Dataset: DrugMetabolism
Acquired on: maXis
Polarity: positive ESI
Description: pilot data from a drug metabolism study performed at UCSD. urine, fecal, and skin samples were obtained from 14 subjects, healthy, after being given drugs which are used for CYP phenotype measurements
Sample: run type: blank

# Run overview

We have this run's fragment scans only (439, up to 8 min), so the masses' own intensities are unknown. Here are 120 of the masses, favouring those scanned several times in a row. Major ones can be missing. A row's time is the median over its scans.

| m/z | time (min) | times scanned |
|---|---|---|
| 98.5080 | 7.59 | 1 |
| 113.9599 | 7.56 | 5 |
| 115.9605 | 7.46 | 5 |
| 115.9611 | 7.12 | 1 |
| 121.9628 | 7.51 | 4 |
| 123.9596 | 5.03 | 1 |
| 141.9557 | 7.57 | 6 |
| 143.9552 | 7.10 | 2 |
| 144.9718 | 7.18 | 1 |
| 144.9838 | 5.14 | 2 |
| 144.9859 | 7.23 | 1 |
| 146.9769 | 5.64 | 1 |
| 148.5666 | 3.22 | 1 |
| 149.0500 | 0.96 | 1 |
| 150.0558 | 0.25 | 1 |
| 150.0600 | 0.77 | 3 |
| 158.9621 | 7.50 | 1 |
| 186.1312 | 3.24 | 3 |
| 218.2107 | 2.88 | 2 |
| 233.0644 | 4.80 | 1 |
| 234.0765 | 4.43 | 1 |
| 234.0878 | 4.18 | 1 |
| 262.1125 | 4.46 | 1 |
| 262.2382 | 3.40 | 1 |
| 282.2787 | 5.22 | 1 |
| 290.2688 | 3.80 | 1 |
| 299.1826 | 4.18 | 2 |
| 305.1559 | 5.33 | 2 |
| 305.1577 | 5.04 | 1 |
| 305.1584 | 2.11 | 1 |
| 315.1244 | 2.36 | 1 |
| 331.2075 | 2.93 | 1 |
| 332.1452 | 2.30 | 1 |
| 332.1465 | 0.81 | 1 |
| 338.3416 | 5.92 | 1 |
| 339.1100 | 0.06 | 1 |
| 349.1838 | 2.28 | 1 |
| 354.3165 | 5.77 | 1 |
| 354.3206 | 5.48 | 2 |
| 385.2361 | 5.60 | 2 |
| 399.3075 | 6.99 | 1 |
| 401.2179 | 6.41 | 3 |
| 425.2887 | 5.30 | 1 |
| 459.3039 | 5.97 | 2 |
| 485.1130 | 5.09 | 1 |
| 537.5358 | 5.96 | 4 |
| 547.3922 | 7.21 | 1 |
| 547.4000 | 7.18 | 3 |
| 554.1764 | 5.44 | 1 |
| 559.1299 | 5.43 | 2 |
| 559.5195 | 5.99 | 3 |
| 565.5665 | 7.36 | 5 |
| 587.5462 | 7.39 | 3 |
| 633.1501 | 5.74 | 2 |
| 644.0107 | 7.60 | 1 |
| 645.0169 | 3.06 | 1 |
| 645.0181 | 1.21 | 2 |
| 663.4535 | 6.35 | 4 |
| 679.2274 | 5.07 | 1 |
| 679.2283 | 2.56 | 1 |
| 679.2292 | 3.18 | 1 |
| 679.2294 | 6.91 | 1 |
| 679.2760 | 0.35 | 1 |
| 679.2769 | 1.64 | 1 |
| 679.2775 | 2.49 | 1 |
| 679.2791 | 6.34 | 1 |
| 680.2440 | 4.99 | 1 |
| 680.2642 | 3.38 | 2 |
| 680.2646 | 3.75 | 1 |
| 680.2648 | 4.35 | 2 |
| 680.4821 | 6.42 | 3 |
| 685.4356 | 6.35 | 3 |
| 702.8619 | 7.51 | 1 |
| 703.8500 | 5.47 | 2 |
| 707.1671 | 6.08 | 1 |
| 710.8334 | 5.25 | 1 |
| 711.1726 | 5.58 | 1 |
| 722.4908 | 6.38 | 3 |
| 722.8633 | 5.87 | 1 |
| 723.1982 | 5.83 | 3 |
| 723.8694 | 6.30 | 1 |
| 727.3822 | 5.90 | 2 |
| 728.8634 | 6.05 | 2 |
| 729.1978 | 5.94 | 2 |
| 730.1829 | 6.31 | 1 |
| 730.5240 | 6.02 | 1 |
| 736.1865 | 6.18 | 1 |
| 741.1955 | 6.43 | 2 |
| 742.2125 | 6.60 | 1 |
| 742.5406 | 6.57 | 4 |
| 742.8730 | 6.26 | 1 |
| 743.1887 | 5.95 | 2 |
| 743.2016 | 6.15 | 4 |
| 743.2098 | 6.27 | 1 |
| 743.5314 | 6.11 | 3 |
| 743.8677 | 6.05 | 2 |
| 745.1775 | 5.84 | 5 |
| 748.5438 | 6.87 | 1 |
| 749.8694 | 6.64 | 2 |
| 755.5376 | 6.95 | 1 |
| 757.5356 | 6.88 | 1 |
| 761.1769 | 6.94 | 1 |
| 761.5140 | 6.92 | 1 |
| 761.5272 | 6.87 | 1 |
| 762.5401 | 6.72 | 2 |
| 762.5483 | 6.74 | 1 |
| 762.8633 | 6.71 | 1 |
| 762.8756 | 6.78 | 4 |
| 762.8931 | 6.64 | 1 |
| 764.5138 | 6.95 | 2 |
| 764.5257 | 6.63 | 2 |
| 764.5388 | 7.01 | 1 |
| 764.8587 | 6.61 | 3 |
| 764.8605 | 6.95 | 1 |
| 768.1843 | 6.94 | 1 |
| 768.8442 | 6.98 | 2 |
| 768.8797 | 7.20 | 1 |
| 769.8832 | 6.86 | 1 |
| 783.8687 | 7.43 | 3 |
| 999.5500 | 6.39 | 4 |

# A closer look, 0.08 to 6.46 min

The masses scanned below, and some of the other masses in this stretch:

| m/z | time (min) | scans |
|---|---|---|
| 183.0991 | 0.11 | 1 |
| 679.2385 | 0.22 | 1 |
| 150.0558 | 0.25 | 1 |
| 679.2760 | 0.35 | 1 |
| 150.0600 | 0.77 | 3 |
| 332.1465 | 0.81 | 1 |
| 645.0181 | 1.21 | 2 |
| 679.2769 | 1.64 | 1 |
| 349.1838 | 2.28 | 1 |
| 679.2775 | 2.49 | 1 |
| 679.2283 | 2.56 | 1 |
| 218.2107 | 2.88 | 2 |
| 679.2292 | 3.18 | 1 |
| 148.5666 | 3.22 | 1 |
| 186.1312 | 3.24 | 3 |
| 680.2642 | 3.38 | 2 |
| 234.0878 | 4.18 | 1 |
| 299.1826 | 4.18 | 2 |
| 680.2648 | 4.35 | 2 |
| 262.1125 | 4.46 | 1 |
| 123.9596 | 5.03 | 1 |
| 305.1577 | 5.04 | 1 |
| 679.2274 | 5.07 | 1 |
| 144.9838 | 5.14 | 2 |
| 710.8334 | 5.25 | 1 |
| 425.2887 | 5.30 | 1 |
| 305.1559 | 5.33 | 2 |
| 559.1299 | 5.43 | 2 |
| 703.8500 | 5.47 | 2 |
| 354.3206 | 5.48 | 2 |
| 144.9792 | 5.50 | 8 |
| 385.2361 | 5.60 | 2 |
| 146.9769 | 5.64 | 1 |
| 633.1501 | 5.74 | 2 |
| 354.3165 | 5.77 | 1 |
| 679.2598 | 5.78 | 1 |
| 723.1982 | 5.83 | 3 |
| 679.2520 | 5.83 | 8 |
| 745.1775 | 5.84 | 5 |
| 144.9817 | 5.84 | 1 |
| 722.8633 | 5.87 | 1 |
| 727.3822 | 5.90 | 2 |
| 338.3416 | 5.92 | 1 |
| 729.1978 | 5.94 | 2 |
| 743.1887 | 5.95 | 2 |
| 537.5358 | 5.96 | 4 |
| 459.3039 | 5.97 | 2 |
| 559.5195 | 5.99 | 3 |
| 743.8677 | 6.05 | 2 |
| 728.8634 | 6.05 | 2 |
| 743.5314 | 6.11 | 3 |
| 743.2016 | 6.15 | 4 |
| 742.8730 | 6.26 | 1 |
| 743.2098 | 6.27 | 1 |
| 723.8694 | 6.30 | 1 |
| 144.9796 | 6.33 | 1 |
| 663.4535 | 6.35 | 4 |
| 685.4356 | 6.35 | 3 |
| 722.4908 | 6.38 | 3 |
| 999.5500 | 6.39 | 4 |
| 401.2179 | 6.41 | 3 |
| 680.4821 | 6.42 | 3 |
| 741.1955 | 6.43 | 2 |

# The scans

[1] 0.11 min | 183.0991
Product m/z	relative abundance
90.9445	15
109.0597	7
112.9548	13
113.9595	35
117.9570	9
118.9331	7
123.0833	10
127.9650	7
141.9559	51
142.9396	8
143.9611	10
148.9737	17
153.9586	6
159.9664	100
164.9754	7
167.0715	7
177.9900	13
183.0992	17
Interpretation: Reads as inorganic or metal-containing ion. Confidence 0.80.

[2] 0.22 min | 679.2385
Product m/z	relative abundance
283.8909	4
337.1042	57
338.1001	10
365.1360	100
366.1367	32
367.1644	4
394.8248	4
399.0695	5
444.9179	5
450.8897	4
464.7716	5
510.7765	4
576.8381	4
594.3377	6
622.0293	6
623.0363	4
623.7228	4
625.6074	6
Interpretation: Ranked ion formulas (unconfirmed): C36H39O13+ 0.25.

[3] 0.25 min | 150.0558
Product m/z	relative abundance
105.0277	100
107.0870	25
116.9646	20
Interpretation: Best ion formula, uncertain: C8H8NO2+. This scan alone may not settle the call.

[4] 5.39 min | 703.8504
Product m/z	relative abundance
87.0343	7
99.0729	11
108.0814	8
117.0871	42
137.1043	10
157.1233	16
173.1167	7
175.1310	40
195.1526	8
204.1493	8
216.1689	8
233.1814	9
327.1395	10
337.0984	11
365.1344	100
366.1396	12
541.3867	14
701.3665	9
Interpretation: Fragments with one fitting formula: 157.1233 C9H17O2+, 108.0814 C7H10N+.

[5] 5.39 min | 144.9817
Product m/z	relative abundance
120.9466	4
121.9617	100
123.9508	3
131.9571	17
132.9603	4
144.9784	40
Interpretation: Best ion formula, uncertain: C2H7ClO3P+. Some main peaks are unassigned, so the spectrum may be mixed.

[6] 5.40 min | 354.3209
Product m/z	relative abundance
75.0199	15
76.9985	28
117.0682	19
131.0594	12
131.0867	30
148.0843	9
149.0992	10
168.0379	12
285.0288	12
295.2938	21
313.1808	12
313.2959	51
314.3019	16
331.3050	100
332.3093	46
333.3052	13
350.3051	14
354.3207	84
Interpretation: Unassigned.

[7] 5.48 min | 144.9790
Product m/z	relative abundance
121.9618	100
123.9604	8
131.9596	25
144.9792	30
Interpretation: Reads as inorganic or metal-containing ion. This scan alone may not settle the call. Confidence 0.77.

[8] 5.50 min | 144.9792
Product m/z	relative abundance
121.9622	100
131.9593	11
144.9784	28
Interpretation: Reads as inorganic or metal-containing ion. This scan alone may not settle the call. Confidence 0.78.

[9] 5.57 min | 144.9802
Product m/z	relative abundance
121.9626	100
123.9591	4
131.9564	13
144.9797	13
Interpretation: Reads as inorganic or metal-containing ion. Confidence 0.80.

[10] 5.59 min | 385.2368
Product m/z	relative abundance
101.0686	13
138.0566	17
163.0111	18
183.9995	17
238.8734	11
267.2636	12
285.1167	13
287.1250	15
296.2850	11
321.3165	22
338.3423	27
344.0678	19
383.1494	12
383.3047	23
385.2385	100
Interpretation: Ion formula C22H34NaO4+; adduct and structure open. This ion alone may not settle the call.

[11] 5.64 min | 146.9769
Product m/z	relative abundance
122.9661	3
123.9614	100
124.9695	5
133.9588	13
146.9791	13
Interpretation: Reads as inorganic or metal-containing ion. Confidence 0.80.

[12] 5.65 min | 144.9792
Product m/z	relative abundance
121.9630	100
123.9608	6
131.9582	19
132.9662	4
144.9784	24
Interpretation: Reads as inorganic or metal-containing ion. Confidence 0.80.

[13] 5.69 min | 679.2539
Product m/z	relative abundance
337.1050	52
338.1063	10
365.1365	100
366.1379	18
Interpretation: Ranked ion formulas (unconfirmed): C40H39O10+ 0.31.

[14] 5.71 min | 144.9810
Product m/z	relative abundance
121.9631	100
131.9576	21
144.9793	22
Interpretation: Reads as inorganic or metal-containing ion. This scan alone may not settle the call. Confidence 0.77.

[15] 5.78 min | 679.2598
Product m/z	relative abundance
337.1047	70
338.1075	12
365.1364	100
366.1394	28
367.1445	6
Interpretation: Ranked ion formulas (unconfirmed): C33H43O15+ 0.30.

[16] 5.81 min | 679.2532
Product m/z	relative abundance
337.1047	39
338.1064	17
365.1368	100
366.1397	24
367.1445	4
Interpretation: Ranked ion formulas (unconfirmed): C40H39O10+ 0.15.

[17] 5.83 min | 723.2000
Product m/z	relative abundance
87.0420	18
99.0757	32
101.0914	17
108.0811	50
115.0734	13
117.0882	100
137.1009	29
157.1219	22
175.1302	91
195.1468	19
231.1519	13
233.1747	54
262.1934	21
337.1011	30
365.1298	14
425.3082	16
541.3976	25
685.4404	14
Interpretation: Fragments with one fitting formula: 108.0811 C7H10N+, 87.0420 C4H7O2+.

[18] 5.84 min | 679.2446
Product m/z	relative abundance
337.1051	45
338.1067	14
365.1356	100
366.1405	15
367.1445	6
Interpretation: Ranked ion formulas (unconfirmed): C29H43O18+ 0.51. The first would be C29H42O18 as [M+H]+. Assuming C29H43O18+: fragments: 365.1356 C22H21O5+, 337.1051 C20H17O5+.

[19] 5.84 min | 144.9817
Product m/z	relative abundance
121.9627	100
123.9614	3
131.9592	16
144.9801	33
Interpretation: Reads as inorganic or metal-containing ion. Confidence 0.80.

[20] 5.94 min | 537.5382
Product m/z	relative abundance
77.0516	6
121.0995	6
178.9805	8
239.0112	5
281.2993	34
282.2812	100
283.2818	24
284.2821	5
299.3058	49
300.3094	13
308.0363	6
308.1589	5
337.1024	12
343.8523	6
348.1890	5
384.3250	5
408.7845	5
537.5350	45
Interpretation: Ion formula C34H69N2O2+; adduct and structure open. This scan alone may not settle the call.

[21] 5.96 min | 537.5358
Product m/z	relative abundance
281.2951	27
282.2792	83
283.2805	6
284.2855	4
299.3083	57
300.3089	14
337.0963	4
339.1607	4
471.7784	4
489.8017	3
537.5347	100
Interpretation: Ion C34H69N2O2+, likely [M+H]+ of C34H68N2O2; structure open. This scan alone may not settle the call. Confidence 0.72.
Chance of each structure for C34H68N2O2 [M+H]+:
  0.23 N-[2-(hexadecanoylamino)ethyl]hexadecanamide, CCCCCCCCCCCCCCCC(=O)NCCNC(=O)CCCCCCCCCCCCCCC
  0.04 2-hexyl-N-[2-(2-hexyldecanoylamino)ethyl]decanamide, CCCCCCCCC(CCCCCC)C(=O)NCCNC(=O)C(CCCCCC)CCCCCCCC
  0.73 not listed
Fragment ions:
  537.5347 C34H69N2O2+ precursor
  282.2792 C18H36NO+
  281.2951 C18H37N2+

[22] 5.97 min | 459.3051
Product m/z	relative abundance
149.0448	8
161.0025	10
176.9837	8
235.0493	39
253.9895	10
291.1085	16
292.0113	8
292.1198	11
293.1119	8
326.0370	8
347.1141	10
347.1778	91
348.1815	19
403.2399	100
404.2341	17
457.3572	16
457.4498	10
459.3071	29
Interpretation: Best ion formula, uncertain: C30H39N2O2+. This scan alone may not settle the call. Confidence 0.73.
Fragment ions:
  403.2399 C26H31N2O2+
  291.1085 C18H15N2O2+

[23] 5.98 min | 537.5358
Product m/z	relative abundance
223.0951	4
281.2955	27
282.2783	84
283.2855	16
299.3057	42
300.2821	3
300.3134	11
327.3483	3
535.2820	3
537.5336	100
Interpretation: [M+H]+ of C34H68N2O2; a weak lead is N-[2-(hexadecanoylamino)ethyl]hexadecanamide, CCCCCCCCCCCCCCCC(=O)NCCNC(=O)CCCCCCCCCCCCCCC or something close to it. Confidence 0.65. Likely class: Fatty Acyls.
Fragment ions:
  537.5336 C34H69N2O2+ precursor
  299.3057 C18H39N2O+
  282.2783 C18H36NO+
  281.2955 C18H37N2+

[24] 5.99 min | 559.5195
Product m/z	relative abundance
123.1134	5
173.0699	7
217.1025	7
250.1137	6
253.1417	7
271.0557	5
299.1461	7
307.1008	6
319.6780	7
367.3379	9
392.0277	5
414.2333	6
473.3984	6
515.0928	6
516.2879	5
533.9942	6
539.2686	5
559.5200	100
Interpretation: Appears at about the same time as scan 23, and together they fit one molecule, C34H68N2O2, as [M+H]+ there and [M+Na]+ here. The ion is then C34H68N2NaO2+.

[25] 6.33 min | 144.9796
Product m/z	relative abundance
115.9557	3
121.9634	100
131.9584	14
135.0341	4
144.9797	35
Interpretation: Reads as inorganic or metal-containing ion. This scan alone may not settle the call. Confidence 0.69.

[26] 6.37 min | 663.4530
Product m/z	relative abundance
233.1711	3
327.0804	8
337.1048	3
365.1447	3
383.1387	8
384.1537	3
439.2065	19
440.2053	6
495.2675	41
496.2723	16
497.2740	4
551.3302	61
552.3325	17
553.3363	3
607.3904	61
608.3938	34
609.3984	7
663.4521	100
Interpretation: Neutral formula C42H63O4P ([M+H]+); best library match Tris(2,4-di-tert-butylphenyl)phosphate, SMILES CC(C)(C)c1ccc(OP(=O)(Oc2ccc(C(C)(C)C)cc2C(C)(C)C)Oc2ccc(C(C)(C)C)cc2C(C)(C)C)c(C(C)(C)C)c1. (Organic acids and derivatives > Organic phosphoric acids and derivatives).
Fragment ions:
  663.4521 C42H64O4P+ precursor
  607.3904 C38H56O4P+
  551.3302 C34H48O4P+
  495.2675 C30H40O4P+
  383.1387 C22H24O4P+

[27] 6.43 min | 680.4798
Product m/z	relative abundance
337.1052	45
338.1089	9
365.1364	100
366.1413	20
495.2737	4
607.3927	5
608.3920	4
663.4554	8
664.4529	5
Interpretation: Appears at about the same time as scan 26, and together they fit one molecule, C42H63O4P, as [M+H]+ there and [M+NH4]+ here. The ion is then C42H67NO4P+.

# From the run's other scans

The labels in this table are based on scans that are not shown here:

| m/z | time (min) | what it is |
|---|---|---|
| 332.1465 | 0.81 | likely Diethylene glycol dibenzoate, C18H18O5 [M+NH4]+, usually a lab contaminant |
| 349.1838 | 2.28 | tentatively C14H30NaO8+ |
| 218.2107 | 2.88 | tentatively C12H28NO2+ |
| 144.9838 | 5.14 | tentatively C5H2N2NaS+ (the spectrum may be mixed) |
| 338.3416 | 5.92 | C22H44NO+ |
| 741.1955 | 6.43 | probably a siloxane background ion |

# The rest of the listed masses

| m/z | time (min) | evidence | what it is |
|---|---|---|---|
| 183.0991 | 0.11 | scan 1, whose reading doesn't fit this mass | no label |
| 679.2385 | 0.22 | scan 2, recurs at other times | no label (perhaps background, or a peak's tail) |
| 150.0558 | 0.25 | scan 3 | tentatively C8H8NO2+ |
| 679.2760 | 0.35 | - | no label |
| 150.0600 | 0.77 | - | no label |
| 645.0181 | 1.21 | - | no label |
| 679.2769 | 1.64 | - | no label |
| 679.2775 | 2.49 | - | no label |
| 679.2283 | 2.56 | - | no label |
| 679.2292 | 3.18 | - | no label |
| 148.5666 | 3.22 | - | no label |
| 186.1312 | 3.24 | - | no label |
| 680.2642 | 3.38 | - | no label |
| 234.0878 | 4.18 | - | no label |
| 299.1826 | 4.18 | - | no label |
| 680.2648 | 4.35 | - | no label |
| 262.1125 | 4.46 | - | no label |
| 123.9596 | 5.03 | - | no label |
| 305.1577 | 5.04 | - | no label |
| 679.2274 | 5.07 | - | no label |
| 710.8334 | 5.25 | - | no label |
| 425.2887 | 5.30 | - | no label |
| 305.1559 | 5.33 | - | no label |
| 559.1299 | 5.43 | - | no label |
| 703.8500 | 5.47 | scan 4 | no label |
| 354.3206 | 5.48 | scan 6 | no label |
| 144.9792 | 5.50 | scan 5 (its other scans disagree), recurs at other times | tentatively C2H7ClO3P+ (the spectrum may be mixed) (perhaps background, or a peak's tail) |
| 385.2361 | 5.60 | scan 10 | probably C22H34NaO4+ |
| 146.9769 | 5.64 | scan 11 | probably an inorganic or metal-containing ion |
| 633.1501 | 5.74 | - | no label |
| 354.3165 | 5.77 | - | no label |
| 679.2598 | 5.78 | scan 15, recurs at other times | no label (perhaps background, or a peak's tail) |
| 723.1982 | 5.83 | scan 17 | no label |
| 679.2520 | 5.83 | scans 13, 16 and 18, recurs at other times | no label (perhaps background, or a peak's tail) |
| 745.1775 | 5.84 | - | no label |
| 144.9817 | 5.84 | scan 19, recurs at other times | probably an inorganic or metal-containing ion (perhaps background, or a peak's tail) |
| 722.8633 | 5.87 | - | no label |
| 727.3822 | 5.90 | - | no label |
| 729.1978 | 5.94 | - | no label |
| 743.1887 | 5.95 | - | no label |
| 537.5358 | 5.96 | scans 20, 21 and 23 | tentatively N-[2-(hexadecanoylamino)ethyl]hexadecanamide or an isomer, C34H68N2O2 [M+H]+, usually a lab contaminant |
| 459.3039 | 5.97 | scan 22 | tentatively C30H39N2O2+ |
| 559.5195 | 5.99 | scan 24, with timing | probably [M+Na]+ of the molecule that gives 537.5358 (tentatively N-[2-(hexadecanoylamino)ethyl]hexadecanamide or an isomer), usually a lab contaminant |
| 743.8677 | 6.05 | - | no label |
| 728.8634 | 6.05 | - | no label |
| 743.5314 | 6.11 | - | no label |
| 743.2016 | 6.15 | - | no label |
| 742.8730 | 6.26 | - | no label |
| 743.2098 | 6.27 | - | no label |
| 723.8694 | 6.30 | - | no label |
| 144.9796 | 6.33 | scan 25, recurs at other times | probably an inorganic or metal-containing ion (perhaps background, or a peak's tail) |
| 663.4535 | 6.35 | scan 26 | putatively Tris(2,4-di-tert-butylphenyl)phosphate, C42H63O4P [M+H]+, usually a lab contaminant |
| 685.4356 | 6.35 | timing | probably [M+Na]+ of the molecule that gives 663.4535 (putatively Tris(2,4-di-tert-butylphenyl)phosphate), usually a lab contaminant |
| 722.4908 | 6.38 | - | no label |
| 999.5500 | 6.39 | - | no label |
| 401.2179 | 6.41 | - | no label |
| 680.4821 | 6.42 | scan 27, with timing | probably [M+NH4]+ of the molecule that gives 663.4535 (putatively Tris(2,4-di-tert-butylphenyl)phosphate), usually a lab contaminant |

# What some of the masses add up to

- At 5.96 min, 2 masses probably come from one molecule, tentatively N-[2-(hexadecanoylamino)ethyl]hexadecanamide or an isomer (C34H68N2O2), usually a lab contaminant: 537.5358 [M+H]+ and 559.5195 [M+Na]+.
- At 6.35 min, 3 masses probably come from one molecule, putatively Tris(2,4-di-tert-butylphenyl)phosphate (C42H63O4P), usually a lab contaminant: 663.4535 [M+H]+, 685.4356 [M+Na]+ and 680.4821 [M+NH4]+.